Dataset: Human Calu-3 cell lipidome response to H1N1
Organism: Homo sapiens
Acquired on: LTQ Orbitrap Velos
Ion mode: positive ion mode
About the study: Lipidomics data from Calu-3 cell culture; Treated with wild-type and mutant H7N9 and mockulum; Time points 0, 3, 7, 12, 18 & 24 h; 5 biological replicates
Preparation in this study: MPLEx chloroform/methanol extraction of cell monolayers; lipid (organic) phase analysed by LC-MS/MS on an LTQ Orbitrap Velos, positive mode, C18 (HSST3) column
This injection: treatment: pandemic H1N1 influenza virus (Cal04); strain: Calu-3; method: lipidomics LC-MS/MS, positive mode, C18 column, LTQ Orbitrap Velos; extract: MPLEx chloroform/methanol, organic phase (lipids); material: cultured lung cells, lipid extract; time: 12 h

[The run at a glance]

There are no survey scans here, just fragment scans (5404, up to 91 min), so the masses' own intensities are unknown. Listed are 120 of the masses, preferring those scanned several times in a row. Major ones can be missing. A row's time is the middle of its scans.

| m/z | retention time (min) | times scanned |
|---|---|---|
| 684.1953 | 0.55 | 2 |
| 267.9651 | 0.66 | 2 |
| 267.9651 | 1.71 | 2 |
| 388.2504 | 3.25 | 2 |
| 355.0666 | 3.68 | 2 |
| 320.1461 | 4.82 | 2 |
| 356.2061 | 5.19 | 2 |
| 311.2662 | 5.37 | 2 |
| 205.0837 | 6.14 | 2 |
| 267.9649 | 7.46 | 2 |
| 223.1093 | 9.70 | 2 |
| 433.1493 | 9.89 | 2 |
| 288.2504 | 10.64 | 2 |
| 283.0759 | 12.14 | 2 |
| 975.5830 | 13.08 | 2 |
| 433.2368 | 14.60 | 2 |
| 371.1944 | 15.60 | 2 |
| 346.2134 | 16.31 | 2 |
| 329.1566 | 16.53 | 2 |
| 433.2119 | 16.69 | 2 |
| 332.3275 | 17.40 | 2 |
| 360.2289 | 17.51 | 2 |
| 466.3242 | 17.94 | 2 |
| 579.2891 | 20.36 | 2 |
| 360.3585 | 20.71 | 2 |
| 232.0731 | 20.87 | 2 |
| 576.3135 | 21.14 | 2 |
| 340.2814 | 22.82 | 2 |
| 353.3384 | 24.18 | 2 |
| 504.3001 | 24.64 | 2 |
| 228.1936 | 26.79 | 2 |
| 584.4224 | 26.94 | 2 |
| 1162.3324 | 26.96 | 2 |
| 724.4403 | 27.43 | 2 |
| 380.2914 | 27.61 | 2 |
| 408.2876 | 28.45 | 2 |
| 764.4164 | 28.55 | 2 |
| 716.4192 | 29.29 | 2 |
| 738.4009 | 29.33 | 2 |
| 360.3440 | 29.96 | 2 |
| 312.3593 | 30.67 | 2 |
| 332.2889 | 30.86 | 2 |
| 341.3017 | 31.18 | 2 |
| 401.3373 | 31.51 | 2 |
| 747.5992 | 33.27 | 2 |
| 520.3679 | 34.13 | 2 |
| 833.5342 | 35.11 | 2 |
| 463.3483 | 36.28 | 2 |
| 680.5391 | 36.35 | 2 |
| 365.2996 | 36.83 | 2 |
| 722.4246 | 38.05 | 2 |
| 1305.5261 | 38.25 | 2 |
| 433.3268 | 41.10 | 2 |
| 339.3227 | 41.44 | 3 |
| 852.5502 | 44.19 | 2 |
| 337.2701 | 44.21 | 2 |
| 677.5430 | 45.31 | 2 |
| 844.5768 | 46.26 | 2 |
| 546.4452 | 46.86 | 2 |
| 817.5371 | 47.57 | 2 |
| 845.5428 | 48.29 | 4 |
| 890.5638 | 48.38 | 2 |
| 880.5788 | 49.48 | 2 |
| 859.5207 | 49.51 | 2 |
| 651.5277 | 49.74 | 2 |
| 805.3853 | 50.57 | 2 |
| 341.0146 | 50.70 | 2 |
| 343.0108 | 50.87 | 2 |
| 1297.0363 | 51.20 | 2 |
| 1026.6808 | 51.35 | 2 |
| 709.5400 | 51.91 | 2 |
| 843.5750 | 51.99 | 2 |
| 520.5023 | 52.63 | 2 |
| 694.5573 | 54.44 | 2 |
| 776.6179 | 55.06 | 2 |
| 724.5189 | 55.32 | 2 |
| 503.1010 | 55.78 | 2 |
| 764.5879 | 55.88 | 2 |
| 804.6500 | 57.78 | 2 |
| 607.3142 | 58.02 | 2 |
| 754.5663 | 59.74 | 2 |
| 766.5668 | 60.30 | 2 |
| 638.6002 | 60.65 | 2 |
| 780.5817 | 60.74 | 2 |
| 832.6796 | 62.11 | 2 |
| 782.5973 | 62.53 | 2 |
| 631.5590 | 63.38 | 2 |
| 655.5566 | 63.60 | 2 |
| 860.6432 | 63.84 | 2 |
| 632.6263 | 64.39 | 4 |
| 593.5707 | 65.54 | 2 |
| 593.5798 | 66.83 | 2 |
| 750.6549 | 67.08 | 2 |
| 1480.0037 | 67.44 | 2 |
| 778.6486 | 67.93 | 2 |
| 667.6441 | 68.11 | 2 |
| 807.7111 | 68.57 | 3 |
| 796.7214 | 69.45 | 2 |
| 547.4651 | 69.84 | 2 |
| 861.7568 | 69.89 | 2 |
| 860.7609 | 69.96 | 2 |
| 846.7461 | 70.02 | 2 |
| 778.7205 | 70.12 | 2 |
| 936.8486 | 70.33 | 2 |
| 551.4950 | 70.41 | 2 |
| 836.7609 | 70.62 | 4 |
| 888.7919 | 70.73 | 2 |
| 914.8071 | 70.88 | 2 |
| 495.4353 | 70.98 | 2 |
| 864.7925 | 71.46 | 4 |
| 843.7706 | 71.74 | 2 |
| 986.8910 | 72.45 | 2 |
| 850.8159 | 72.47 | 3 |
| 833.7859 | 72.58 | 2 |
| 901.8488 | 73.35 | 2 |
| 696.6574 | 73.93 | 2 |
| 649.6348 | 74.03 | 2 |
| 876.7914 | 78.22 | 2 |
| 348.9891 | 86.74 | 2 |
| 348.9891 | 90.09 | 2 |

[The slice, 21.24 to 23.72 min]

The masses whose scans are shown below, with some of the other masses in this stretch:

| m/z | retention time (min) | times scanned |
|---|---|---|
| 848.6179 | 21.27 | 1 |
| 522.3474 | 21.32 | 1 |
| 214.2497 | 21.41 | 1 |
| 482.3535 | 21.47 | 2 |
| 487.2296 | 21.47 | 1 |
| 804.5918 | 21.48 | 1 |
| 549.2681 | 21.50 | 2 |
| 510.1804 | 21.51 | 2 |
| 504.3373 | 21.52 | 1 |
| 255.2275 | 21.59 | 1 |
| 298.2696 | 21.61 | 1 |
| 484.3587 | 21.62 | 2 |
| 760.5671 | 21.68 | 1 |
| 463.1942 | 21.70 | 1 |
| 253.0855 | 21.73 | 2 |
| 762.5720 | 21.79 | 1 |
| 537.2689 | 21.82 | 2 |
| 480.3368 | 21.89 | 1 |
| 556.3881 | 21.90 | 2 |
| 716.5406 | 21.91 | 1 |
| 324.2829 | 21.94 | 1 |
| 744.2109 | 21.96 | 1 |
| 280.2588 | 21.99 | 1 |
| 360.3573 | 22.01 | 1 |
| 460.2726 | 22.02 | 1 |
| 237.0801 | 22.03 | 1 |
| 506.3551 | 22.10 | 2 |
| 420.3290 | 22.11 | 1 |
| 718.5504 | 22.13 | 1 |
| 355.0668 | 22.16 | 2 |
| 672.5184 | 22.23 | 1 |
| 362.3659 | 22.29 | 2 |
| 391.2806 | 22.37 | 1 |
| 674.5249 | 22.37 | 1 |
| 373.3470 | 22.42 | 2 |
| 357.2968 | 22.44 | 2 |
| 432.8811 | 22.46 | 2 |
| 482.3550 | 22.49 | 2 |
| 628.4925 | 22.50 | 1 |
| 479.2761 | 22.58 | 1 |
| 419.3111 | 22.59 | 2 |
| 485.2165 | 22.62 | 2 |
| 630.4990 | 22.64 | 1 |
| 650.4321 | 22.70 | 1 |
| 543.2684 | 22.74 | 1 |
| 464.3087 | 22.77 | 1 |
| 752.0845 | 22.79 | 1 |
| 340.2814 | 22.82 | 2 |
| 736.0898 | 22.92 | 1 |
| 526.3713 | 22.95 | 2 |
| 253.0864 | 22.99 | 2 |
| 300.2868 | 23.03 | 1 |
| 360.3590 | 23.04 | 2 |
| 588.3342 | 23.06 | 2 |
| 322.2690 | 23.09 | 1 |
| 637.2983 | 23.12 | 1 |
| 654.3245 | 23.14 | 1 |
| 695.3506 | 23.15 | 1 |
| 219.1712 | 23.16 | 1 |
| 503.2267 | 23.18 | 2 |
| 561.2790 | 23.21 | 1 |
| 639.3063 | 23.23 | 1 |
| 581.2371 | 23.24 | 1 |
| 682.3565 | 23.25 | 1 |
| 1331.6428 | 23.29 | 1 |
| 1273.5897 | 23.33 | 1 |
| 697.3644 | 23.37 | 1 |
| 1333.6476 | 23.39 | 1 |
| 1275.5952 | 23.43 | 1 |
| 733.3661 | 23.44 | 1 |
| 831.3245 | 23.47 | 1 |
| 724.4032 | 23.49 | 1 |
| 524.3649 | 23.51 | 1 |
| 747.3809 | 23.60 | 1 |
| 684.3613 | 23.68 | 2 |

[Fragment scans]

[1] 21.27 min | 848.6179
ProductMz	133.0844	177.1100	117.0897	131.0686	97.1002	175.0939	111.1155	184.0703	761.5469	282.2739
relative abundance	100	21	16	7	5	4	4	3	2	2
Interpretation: Small ions: 133.0844 C6H13O3+, 131.0686 C6H11O3+, 117.0897 C6H13O2+. Commonly read as 133.0844 (polyethylene glycol unit), though other structures fit.

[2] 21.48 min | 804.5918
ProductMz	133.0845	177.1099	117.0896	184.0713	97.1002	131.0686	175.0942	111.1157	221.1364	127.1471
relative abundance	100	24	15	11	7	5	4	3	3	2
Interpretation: Small ions: 133.0845 C6H13O3+, 117.0896 C6H13O2+, 97.1002 C7H13+. Commonly read as 133.0845 (polyethylene glycol unit), though other structures fit.

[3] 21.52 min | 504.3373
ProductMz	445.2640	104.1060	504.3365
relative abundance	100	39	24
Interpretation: Assigned ions: 445.2640 C21H43NaO6P+, 104.1060 C5H14NO+. Ion C24H52NNaO6P+, likely [M+Na]+ of C24H52NO6P; structure open. Confidence 0.99. Likely class: Glycerophospholipids.

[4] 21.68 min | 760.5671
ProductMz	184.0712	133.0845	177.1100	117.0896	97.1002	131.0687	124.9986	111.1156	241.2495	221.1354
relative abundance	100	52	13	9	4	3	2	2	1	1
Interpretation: Small ions: 133.0845 C6H13O3+, 117.0896 C6H13O2+. Commonly read as 133.0845 (polyethylene glycol unit), though other structures fit.

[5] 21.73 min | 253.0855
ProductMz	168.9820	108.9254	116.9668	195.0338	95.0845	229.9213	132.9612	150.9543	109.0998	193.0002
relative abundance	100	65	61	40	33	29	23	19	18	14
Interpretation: Small ions: 95.0845 C7H11+.

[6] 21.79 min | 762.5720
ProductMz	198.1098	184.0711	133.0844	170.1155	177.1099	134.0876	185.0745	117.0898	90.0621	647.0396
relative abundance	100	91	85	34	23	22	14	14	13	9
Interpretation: Small ions: 170.1155 C9H16NO2+, 133.0844 C6H13O3+, 117.0898 C6H13O2+. Commonly read as 133.0844 (polyethylene glycol unit), though other structures fit.

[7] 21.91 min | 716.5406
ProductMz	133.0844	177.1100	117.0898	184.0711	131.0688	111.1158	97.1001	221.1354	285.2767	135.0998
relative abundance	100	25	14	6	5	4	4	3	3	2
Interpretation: Ranked ion formulas (unconfirmed): C43H74NO7+ 0.29. Small ions: 133.0844 C6H13O3+, 131.0688 C6H11O3+, 117.0898 C6H13O2+. Commonly read as 133.0844 (polyethylene glycol unit), though other structures fit.

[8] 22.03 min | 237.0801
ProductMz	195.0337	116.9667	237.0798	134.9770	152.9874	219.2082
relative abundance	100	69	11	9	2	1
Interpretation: Likely inorganic or metal-containing ion. Confidence 0.93.

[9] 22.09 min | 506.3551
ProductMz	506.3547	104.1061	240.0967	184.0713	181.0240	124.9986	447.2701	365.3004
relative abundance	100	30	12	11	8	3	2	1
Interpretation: Peaks explained: 240.0967 C8H19NO5P+, 184.0713 C5H15NO4P+, 104.1061 C5H14NO+. Lipid LPC O-18:2 (C26H52NO6P, [M+H]+); chains and positions are not fixed. Confidence 0.92.

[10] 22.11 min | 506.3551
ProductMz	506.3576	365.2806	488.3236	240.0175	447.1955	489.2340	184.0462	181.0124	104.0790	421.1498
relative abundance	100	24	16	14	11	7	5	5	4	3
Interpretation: The ion is C26H53NO6P+. This scan alone may not settle the call.

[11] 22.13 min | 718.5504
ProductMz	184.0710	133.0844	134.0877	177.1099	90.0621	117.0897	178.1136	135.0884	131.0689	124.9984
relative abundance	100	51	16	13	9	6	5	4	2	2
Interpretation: Small ions: 133.0844 C6H13O3+, 117.0897 C6H13O2+. Commonly read as 133.0844 (polyethylene glycol unit), though other structures fit.

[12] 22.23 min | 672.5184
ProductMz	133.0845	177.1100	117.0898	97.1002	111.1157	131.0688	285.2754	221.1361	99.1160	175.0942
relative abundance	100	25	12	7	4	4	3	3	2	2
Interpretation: Ion C34H74NO11+, likely [M+NH4]+ of C34H70O11; structure open. Confidence 0.95. Likely class: Organooxygen compounds.
Structure candidates for C34H70O11 [M+NH4]+, most likely first:
- CCCCCCCCCCCCCCOCCOCCOCCOCCOCCOCCOCCOCCOCCOCCO, p=49%
- none of these, p=51%

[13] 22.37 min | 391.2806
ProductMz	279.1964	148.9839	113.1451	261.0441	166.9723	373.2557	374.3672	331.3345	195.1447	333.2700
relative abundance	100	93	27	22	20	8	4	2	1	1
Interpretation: Ion formula probably C24H39O4+. Much of the strong signal is not assigned to this ion.

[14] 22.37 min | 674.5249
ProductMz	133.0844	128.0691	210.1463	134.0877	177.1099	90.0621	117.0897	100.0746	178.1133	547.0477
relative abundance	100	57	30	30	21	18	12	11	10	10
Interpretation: Small ions: 133.0844 C6H13O3+, 128.0691 C6H10NO2+, 117.0897 C6H13O2+, 100.0746 C5H10NO+. Commonly read as 133.0844 (polyethylene glycol unit), though other structures fit.

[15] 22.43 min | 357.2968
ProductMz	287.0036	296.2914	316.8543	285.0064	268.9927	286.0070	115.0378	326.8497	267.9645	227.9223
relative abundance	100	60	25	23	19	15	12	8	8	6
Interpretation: The ion is C21H41O4+. This scan alone may not settle the call.

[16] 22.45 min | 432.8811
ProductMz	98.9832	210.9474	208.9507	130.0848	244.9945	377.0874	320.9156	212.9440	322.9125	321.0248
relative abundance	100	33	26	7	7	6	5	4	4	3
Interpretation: Likely inorganic or metal-containing ion. Confidence 0.80.

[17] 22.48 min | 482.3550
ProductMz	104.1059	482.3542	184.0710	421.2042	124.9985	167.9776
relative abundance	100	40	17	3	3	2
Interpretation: Assigned ions: 184.0710 C5H15NO4P+, 104.1059 C5H14NO+. Probably LPC O-16:0, C24H52NO6P, as [M+H]+. Confidence 0.84.

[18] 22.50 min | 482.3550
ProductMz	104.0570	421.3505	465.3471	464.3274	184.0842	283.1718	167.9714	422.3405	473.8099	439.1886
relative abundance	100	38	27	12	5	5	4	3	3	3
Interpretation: The ion is C24H53NO6P+. This scan alone may not settle the call. Much of the strong signal is not assigned to this ion.

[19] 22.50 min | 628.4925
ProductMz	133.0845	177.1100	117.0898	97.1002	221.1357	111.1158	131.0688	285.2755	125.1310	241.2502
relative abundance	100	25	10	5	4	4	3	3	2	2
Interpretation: Fragments: 177.1100 C8H17O4+, 133.0845 C6H13O3+. [M+NH4]+ of C32H66O10; a weak lead is CCCCCCCCCCCCCCOCCOCCOCCOCCOCCOCCOCCOCCOCCO or something close to it. Confidence 0.50. Likely class: Organooxygen compounds.
Structure candidates for C32H66O10 [M+NH4]+, most likely first:
- CCCCCCCCCCCCCCOCCOCCOCCOCCOCCOCCOCCOCCOCCO, p=31%
- none of these, p=69%

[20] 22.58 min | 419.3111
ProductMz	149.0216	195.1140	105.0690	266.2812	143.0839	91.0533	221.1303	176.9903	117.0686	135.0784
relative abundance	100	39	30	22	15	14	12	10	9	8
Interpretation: Ion C26H43O4+, likely [M+H]+ of C26H42O4; structure open. Confidence 0.72. Likely class: Benzene and substituted derivatives.
Structure candidates for C26H42O4 [M+H]+, most likely first:
- Diisononyl phthalate, CC(C)CCCCCCOC(=O)c1ccccc1C(=O)OCCCCCCC(C)C, p=18%
- 2-octadecoxycarbonylbenzoic acid, CCCCCCCCCCCCCCCCCCOC(=O)c1ccccc1C(=O)O, p=5%
- Octyl decyl phthalate, CCCCCCCCCCOC(=O)c1ccccc1C(=O)OCCCCCCCC, p=4%
- 2-(16-methylheptadecoxycarbonyl)benzoic acid, CC(C)CCCCCCCCCCCCCCCOC(=O)c1ccccc1C(=O)O, p=3%
- none of these, p=70%

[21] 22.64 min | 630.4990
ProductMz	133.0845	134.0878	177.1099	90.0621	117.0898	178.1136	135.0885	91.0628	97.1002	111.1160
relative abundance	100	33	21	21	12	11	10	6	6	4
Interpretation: Small ions: 133.0845 C6H13O3+, 117.0898 C6H13O2+, 97.1002 C7H13+. Commonly read as 133.0845 (polyethylene glycol unit), though other structures fit.

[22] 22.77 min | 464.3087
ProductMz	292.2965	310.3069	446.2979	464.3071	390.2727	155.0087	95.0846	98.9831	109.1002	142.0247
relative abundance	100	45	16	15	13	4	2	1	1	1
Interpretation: Lipid LPE O-18:2 (C23H46NO6P, [M+H]+); chains and positions are not fixed. Confidence 0.95.

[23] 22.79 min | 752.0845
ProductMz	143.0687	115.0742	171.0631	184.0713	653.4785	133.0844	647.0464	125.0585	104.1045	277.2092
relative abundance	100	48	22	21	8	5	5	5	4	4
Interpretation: Small ions: 143.0687 C7H11O3+, 133.0844 C6H13O3+, 125.0585 C7H9O2+, 115.0742 C6H11O2+.

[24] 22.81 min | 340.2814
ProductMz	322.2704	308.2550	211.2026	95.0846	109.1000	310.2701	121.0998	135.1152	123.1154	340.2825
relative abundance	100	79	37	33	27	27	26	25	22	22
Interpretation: Fragment formulas: 322.2704 C20H36NO2+, 308.2550 C19H34NO2+. The ion is C20H38NO3+. Confidence 0.99.

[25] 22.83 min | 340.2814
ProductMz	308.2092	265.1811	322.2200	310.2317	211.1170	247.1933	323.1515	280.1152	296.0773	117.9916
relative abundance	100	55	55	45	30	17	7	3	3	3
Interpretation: Ion formula probably C20H38NO3+. Much of the strong signal is not assigned to this ion.

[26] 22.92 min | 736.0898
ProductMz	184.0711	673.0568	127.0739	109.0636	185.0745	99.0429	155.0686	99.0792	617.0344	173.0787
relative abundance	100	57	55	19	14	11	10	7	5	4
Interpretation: Small ions: 155.0686 C8H11O3+, 127.0739 C7H11O2+, 109.0636 C7H9O+, 99.0792 C6H11O+, 99.0429 C5H7O2+.

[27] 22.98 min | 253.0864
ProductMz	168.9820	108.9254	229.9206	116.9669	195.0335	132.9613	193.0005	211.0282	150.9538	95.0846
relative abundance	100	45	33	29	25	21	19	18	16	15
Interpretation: Small ions: 95.0846 C7H11+.

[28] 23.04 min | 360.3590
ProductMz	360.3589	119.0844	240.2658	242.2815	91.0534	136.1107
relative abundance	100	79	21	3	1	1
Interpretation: The ion is C25H46N+. Confidence 1.00. Likely class: Benzene and substituted derivatives.

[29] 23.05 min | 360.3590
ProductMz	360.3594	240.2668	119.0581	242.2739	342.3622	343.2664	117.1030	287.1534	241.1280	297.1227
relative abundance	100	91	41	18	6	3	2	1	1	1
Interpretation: The ion is C25H46N+. Confidence 0.95. Likely class: Benzene and substituted derivatives.

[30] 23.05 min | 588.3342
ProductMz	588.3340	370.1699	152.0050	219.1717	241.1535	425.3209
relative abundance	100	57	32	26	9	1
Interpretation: [M+Na]+ of C33H47N3O5, probably CC(C)(C)c1cc(Cn2c(=O)[nH]c(=O)n(Cc3cc(C(C)(C)C)c(O)c(C(C)(C)C)c3)c2=O)cc(C(C)(C)C)c1O. Confidence 0.75. Likely class: Benzene and substituted derivatives.
Structure candidates for C33H47N3O5 [M+Na]+, most likely first:
- CC(C)(C)c1cc(Cn2c(=O)[nH]c(=O)n(Cc3cc(C(C)(C)C)c(O)c(C(C)(C)C)c3)c2=O)cc(C(C)(C)C)c1O, p=75%
- none of these, p=25%

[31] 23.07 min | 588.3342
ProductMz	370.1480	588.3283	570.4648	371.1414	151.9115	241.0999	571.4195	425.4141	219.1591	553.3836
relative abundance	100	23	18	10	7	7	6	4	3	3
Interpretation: [M+Na]+ of C33H47N3O5, probably CC(C)(C)c1cc(Cn2c(=O)[nH]c(=O)n(Cc3cc(C(C)(C)C)c(O)c(C(C)(C)C)c3)c2=O)cc(C(C)(C)C)c1O. Confidence 0.71. Likely class: Benzene and substituted derivatives. This scan alone may not settle the call.
Structure candidates for C33H47N3O5 [M+Na]+, most likely first:
- CC(C)(C)c1cc(Cn2c(=O)[nH]c(=O)n(Cc3cc(C(C)(C)C)c(O)c(C(C)(C)C)c3)c2=O)cc(C(C)(C)C)c1O, p=71%
- none of these, p=29%

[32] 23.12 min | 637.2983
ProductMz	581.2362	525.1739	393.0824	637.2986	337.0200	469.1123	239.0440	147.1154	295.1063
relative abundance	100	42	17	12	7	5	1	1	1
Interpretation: Ion formula probably C33H51O8P2+. This ion alone may not settle the call. Confidence 0.71.

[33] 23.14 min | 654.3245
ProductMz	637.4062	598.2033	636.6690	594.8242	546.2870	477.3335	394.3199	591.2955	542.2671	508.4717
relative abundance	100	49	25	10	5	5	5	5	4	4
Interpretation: Ion formula probably C33H54NO8P2+. This scan alone may not settle the call. Much of the strong signal is not assigned to this ion.

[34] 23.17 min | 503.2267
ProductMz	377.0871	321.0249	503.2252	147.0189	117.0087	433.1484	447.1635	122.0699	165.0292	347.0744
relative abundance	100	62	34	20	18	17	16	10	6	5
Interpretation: Neutral losses: C4H8 to 447.1635. Small ions: 122.0699 C6H8N3+.

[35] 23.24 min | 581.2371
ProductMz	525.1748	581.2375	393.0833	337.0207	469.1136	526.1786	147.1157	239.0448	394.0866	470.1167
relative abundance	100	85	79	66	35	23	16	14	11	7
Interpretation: Ranked ion formulas (unconfirmed): C30H37N4O6S+ 0.08. Neutral losses: C4H8 to 525.1748. Small ions: 147.1157 C11H15+.

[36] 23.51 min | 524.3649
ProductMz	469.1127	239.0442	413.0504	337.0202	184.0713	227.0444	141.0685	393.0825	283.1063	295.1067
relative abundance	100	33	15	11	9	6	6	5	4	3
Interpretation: The ion is C26H55NO7P+. Much of the strong signal is not assigned to this ion.

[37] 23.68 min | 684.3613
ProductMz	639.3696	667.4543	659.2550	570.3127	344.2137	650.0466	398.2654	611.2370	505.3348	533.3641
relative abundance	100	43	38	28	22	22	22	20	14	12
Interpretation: Likely siloxane background ion. This scan alone may not settle the call. Confidence 0.78.

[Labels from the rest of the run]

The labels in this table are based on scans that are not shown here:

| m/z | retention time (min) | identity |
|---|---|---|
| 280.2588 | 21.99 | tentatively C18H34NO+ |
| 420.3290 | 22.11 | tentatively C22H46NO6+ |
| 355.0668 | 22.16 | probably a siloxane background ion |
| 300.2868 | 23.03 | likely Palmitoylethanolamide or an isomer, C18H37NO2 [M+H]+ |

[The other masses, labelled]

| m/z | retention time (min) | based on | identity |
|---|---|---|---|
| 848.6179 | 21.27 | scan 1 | unlabelled |
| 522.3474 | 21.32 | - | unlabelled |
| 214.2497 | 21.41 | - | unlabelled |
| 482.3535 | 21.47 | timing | probably [M+H]+ of the molecule that gives 504.3373 (C24H52NO6P) |
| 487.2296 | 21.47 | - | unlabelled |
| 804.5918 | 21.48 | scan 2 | unlabelled |
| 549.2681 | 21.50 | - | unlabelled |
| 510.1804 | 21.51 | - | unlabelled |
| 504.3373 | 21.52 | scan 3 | probably C24H52NO6P [M+Na]+ |
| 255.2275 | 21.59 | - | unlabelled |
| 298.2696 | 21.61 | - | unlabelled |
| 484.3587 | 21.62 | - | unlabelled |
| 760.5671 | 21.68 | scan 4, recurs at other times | unlabelled (perhaps background, or a peak's tail) |
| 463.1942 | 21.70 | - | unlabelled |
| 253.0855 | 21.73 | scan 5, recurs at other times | unlabelled (perhaps background, or a peak's tail) |
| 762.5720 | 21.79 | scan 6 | unlabelled |
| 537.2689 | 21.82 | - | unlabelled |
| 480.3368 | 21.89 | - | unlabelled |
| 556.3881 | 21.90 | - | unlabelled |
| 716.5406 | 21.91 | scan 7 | unlabelled |
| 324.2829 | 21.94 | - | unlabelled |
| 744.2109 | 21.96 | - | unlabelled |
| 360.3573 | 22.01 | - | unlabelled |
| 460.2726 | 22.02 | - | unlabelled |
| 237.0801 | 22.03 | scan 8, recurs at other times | probably an inorganic or metal-containing ion (perhaps background, or a peak's tail) |
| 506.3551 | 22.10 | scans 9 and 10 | LPC O-18:2, C26H52NO6P [M+H]+ |
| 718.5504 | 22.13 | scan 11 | unlabelled |
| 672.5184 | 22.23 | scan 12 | probably C34H70O11 [M+NH4]+ |
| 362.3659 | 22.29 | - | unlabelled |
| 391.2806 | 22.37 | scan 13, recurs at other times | tentatively C24H39O4+ (the spectrum may be mixed) (perhaps background, or a peak's tail) |
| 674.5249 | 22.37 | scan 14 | unlabelled |
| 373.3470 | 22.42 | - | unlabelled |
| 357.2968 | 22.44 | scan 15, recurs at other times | probably C21H41O4+ (perhaps background, or a peak's tail) |
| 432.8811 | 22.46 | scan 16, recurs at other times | probably an inorganic or metal-containing ion (perhaps background, or a peak's tail) |
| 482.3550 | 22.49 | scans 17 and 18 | likely LPC O-16:0, C24H52NO6P [M+H]+ |
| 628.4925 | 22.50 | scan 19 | tentatively CCCCCCCCCCCCCCOCCOCCOCCOCCOCCOCCOCCOCCOCCO or an isomer, C32H66O10 [M+NH4]+, usually a lab contaminant |
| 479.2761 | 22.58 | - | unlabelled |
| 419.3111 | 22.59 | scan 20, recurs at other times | probably C26H42O4 [M+H]+ (perhaps background, or a peak's tail) |
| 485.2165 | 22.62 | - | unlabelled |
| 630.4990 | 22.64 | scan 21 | unlabelled |
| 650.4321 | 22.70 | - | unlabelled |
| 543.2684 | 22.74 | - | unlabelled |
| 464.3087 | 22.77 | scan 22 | LPE O-18:2, C23H46NO6P [M+H]+ |
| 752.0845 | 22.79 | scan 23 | unlabelled |
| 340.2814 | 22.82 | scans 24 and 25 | C20H38NO3+ |
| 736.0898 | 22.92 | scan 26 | unlabelled |
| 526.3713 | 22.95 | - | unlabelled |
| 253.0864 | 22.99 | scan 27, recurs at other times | unlabelled (perhaps background, or a peak's tail) |
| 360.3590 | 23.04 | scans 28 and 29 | C25H46N+ |
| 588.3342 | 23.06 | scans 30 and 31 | likely CC(C)(C)c1cc(Cn2c(=O)[nH]c(=O)n(Cc3cc(C(C)(C)C)c(O)c(C(C)(C)C)c3)c2=O)cc(C(C)(C)C)c1O, C33H47N3O5 [M+Na]+, usually a lab contaminant |
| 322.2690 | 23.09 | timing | probably [M+Na]+ of the molecule that gives 300.2868 (likely Palmitoylethanolamide or an isomer) |
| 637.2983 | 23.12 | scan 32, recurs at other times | tentatively C33H51O8P2+ (perhaps background, or a peak's tail) |
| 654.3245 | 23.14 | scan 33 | tentatively C33H54NO8P2+ (the spectrum may be mixed) |
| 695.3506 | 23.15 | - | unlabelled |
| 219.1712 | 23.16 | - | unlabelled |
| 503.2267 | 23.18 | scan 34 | unlabelled |
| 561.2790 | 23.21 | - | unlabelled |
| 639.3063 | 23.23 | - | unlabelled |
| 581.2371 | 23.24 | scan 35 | unlabelled |
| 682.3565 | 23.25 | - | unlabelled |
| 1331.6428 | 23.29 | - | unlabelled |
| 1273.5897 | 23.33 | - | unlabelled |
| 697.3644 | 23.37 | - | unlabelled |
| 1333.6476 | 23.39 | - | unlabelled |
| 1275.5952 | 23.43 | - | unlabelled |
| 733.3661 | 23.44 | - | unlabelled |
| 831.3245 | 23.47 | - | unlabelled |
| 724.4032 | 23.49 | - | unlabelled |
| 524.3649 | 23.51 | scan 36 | probably C26H55NO7P+ (the spectrum may be mixed) |
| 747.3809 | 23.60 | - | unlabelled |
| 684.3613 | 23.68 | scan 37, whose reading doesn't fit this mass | unlabelled |

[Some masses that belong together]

- At 21.52 min, 2 masses probably come from one molecule, C24H52NO6P: 504.3373 [M+Na]+ and 482.3535 [M+H]+.
- At 23.03 min, 2 masses probably come from one molecule, likely Palmitoylethanolamide or an isomer (C18H37NO2): 300.2868 [M+H]+ and 322.2690 [M+Na]+.